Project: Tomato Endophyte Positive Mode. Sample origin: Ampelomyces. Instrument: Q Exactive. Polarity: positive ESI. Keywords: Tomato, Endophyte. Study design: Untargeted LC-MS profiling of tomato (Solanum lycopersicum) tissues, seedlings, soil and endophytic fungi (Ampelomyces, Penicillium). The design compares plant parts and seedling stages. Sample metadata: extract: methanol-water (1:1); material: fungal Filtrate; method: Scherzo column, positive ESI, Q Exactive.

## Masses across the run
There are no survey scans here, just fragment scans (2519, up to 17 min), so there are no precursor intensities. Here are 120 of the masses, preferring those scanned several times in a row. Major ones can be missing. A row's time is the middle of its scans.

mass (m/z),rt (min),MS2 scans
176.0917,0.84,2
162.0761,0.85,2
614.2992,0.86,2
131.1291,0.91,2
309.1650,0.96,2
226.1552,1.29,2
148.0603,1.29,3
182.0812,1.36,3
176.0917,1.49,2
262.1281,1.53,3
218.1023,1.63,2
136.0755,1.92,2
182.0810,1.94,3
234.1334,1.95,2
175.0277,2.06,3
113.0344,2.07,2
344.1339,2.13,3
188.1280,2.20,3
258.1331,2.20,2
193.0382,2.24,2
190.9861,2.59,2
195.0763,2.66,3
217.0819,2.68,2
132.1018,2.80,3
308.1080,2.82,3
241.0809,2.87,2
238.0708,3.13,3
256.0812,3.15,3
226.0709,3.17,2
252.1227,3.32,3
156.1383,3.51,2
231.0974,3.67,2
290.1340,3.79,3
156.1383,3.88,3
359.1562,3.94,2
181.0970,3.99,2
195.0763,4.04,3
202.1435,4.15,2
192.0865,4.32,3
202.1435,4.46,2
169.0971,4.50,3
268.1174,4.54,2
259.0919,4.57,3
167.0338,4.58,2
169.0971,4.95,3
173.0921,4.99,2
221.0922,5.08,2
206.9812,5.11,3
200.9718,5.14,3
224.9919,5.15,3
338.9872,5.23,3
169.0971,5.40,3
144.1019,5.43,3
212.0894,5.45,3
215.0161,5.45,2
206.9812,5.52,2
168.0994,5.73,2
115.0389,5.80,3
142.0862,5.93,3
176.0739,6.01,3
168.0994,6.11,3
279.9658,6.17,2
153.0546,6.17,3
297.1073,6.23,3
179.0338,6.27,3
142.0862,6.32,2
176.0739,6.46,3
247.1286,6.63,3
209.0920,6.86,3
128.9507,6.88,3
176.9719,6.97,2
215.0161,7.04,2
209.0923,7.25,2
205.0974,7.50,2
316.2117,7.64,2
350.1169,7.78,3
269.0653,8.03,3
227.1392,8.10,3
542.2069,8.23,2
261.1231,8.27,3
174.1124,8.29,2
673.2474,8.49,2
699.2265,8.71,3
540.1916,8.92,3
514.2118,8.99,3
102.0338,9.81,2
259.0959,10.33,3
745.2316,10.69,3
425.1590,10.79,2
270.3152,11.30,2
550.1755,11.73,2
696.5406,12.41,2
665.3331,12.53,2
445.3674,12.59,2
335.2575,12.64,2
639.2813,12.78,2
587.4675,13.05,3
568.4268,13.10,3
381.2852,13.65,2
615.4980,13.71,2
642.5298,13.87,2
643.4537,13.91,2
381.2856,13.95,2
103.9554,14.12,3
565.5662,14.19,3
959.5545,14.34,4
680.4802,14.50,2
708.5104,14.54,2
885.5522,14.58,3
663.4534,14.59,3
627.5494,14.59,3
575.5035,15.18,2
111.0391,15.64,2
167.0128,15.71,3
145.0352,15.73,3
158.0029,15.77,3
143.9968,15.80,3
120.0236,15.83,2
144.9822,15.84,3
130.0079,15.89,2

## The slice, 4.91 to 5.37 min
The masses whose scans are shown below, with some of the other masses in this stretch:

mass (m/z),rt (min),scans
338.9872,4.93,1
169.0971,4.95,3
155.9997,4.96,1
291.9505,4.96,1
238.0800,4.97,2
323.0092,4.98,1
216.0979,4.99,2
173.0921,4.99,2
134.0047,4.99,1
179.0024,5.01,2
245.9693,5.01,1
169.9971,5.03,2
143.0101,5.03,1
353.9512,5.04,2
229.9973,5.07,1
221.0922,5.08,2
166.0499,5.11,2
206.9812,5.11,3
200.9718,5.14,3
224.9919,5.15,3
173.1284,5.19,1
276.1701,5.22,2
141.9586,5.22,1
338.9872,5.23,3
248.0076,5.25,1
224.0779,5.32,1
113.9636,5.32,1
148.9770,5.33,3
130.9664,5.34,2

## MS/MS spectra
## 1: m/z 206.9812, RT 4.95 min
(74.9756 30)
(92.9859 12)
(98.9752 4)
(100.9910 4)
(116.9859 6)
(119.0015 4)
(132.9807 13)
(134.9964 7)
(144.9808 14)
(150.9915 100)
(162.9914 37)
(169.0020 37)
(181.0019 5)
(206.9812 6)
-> Reads as calcium adduct ion (CaC4H7O7+).

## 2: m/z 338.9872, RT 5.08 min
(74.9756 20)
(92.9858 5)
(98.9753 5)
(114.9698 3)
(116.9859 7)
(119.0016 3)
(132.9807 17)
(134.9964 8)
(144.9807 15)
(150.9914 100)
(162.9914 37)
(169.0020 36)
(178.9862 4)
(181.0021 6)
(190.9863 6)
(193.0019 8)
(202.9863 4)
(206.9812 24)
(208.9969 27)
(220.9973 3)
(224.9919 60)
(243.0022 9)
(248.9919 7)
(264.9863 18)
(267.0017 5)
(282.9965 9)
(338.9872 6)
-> Reads as metal adduct ion.

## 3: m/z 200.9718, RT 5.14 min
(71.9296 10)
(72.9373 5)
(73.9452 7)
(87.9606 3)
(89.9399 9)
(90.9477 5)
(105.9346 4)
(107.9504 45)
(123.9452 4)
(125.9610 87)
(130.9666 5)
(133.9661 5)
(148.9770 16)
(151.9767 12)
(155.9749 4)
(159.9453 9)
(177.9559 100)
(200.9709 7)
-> Reads as inorganic or metal-containing ion.

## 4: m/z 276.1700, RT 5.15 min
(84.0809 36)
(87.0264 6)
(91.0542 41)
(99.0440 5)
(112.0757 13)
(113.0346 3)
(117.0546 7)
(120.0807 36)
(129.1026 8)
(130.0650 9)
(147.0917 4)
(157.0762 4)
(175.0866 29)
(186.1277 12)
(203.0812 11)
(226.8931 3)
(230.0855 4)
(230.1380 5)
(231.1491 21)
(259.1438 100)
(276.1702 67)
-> Ion C15H22N3O2+, likely [M+H]+ of C15H21N3O2; structure open. Likely class: Carboxylic acids and derivatives.
Peak assignments: 84.0809 C5H10N+; 91.0542 C7H7+; 99.0440 C5H7O2+; 112.0757 C6H10NO+; 120.0807 C8H10N+; 129.1026 C6H13N2O+; 130.0650 C9H8N+; 147.0917 C9H11N2+; 157.0762 C10H9N2+; 175.0866 C10H11N2O+; 186.1277 C13H16N+ loss of C2H6N2O2; 203.0812 C11H11N2O2+ loss of C4H11N; 231.1491 C14H19N2O+ loss of CH3NO; 259.1438 C15H19N2O2+ loss of NH3; 276.1702 C15H22N3O2+ precursor
Structure candidates for C15H21N3O2 [M+H]+, most likely first: 3-(4-aminobutyl)-6-benzylpiperazine-2,5-dione, NCCCCC1NC(=O)C(Cc2ccccc2)NC1=O, p=17%; CC(C)(N)CC1NC(=O)C(Cc2ccccc2)NC1=O (in silico), p=5%; not listed, p=78%

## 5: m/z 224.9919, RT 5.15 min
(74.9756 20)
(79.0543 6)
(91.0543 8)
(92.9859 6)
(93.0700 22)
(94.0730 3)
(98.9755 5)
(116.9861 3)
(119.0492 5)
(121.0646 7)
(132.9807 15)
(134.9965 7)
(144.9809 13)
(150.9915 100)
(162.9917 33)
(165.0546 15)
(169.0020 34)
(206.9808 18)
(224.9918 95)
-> Reads as calcium adduct ion (CaC4H9O8+).

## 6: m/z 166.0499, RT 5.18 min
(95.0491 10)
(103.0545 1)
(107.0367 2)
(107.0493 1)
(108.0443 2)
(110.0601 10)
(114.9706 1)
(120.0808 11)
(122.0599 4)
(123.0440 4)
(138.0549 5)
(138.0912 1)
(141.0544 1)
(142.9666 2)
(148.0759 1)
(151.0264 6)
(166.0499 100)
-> Ion C8H8NO3+, likely [M+H]+ of C8H7NO3; structure open.
Peak assignments: 95.0491 C6H7O+ loss of C2HNO2; 107.0367 C6H5NO+•; 107.0493 C7H7O+ loss of CHNO2; 108.0443 C6H6NO+ loss of C2H2O2; 110.0601 C6H8NO+ loss of C2O2; 122.0599 C7H8NO+ loss of CO2; 123.0440 C7H7O2+ loss of HNCO; 138.0549 C7H8NO2+ loss of CO; 151.0264 C7H5NO3+•; 166.0499 C8H8NO3+ precursor
Structure candidates for C8H7NO3 [M+H]+, most likely first: Coixol, COc1ccc2nc(O)oc2c1, p=46%; 5-methoxy-3H-1,3-benzoxazol-2-one, COc1ccc2oc(=O)[nH]c2c1, p=11%; not listed, p=43%

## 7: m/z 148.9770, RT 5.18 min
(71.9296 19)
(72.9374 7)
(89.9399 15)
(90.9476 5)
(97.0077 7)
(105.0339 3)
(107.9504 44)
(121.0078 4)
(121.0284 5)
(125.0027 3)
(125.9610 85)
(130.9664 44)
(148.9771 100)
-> Reads as iron adduct ion (FeC2H7NO3+).

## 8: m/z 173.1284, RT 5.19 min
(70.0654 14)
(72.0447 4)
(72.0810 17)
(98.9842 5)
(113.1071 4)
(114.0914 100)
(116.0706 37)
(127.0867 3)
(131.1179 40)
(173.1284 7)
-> Formula C8H16N2O2, ion [M+H]+. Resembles N-(4-acetamidobutyl)acetamide (CC(=O)NCCCCNC(C)=O) but not peak for peak; possibly an isomer. Class: Organic acids and derivatives > Carboxylic acids and derivatives.
Peak assignments: 70.0654 C4H8N+; 72.0447 C3H6NO+; 72.0810 C4H10N+; 113.1071 C6H13N2+ loss of C2H4O2; 114.0914 C6H12NO+ loss of C2H5NO; 116.0706 C5H10NO2+ loss of C3H7N; 131.1179 C6H15N2O+ loss of C2H2O; 173.1284 C8H17N2O2+ precursor

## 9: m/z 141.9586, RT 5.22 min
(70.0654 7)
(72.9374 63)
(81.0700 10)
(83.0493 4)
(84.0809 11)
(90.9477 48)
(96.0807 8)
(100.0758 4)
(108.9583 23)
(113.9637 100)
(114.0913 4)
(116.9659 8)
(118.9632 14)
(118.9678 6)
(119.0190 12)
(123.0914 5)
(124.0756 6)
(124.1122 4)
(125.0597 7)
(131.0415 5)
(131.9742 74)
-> Reads as inorganic or metal-containing ion.

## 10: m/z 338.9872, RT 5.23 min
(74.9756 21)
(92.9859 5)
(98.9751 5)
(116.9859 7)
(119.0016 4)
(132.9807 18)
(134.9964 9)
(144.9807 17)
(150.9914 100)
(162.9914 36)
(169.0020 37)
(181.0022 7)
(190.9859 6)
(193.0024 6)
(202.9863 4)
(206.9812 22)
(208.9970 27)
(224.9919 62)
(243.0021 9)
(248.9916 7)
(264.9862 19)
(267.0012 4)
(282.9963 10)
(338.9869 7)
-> Reads as metal adduct ion.

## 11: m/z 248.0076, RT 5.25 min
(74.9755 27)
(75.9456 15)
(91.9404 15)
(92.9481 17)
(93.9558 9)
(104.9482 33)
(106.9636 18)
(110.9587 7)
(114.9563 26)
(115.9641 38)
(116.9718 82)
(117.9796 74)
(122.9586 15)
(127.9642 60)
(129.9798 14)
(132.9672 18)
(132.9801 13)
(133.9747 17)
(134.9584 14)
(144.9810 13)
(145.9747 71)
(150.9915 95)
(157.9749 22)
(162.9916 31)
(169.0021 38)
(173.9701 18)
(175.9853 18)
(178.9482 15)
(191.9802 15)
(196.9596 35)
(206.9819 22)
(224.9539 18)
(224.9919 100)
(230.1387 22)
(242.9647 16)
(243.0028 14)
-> Reads as inorganic or metal-containing ion.

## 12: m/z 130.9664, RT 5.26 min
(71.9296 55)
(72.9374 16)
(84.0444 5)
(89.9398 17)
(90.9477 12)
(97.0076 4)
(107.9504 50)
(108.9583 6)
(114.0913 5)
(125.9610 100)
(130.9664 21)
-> Reads as inorganic or metal-containing ion.

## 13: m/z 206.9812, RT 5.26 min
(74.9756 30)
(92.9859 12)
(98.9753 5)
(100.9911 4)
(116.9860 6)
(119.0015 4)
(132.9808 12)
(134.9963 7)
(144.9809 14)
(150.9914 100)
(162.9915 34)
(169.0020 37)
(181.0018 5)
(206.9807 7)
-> Reads as calcium adduct ion (CaC4H7O7+).

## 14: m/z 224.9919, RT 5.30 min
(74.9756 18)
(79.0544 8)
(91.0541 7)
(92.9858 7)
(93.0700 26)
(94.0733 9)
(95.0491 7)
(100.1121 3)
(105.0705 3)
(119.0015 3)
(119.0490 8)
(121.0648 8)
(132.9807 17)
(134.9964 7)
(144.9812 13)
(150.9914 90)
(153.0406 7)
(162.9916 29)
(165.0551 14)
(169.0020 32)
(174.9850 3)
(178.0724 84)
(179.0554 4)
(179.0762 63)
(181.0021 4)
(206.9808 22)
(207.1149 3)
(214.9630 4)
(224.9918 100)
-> Losses from the precursor: H2O to 206.9808, C2H2O3 to 150.9914.

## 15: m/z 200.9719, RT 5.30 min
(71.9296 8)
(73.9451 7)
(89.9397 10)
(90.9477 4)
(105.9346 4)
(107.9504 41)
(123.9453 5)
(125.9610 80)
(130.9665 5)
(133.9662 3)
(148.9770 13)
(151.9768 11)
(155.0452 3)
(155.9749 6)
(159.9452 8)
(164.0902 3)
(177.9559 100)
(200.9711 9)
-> Reads as inorganic or metal-containing ion.

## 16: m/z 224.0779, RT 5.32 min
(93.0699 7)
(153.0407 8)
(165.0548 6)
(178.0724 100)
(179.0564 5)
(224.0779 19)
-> Ion C8H10N5O3+, likely [M+H]+ of C8H9N5O3; structure open.
Peak assignments: 153.0407 C5H5N4O2+ loss of C3H5NO; 178.0724 C7H8N5O+ loss of CH2O2; 179.0564 C7H7N4O2+ loss of CH3NO; 224.0779 C8H10N5O3+ precursor
Structure candidates for C8H9N5O3 [M+H]+, most likely first: 2-[(6-oxo-1,7-dihydropurin-2-yl)amino]propanoic acid, CC(Nc1nc2nc[nH]c2c(=O)[nH]1)C(=O)O, p=49%; N2-Carboxyethyl-guanine, O=C(O)CCNc1nc2nc[nH]c2c(=O)[nH]1, p=8%; not listed, p=43%

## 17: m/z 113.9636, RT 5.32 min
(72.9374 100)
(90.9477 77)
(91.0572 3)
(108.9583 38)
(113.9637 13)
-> Reads as iron adduct ion (FeC2H4NO+).

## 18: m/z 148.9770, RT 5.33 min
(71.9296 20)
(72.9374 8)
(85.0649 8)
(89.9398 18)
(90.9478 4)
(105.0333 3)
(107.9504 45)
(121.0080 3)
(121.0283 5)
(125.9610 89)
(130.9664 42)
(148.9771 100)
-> Reads as iron adduct ion (FeC2H7NO3+).

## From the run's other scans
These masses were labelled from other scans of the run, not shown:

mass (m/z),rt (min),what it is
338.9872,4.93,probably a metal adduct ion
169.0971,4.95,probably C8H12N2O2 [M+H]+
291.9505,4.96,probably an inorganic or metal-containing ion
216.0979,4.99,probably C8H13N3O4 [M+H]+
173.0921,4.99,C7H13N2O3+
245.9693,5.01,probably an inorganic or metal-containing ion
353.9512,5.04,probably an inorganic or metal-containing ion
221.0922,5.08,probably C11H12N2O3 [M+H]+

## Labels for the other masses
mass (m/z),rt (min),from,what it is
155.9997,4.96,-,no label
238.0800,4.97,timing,probably [M+Na]+ of the molecule that gives 216.0979 (C8H13N3O4)
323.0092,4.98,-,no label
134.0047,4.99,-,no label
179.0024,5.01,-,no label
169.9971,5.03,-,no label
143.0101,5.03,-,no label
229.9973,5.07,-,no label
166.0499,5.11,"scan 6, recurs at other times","probably C8H7NO3 [M+H]+ (perhaps background, or a peak's tail)"
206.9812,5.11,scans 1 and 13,probably a calcium adduct ion
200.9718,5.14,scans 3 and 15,probably an inorganic or metal-containing ion
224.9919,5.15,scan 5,probably a calcium adduct ion
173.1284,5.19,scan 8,"tentatively N-(4-acetamidobutyl)acetamide or an isomer, C8H16N2O2 [M+H]+"
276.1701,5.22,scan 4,probably C15H21N3O2 [M+H]+
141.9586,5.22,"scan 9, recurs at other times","probably an inorganic or metal-containing ion (perhaps background, or a peak's tail)"
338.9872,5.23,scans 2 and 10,probably a metal adduct ion
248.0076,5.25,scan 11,probably an inorganic or metal-containing ion
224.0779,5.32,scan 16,probably C8H9N5O3 [M+H]+
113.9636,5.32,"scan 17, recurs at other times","probably an iron adduct ion (perhaps background, or a peak's tail)"
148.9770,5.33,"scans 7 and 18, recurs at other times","probably an iron adduct ion (perhaps background, or a peak's tail)"
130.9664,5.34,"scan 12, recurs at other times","probably an inorganic or metal-containing ion (perhaps background, or a peak's tail)"

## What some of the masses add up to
- At 4.99 min, 2 masses probably come from one molecule, C8H13N3O4: 216.0979 [M+H]+ and 238.0800 [M+Na]+.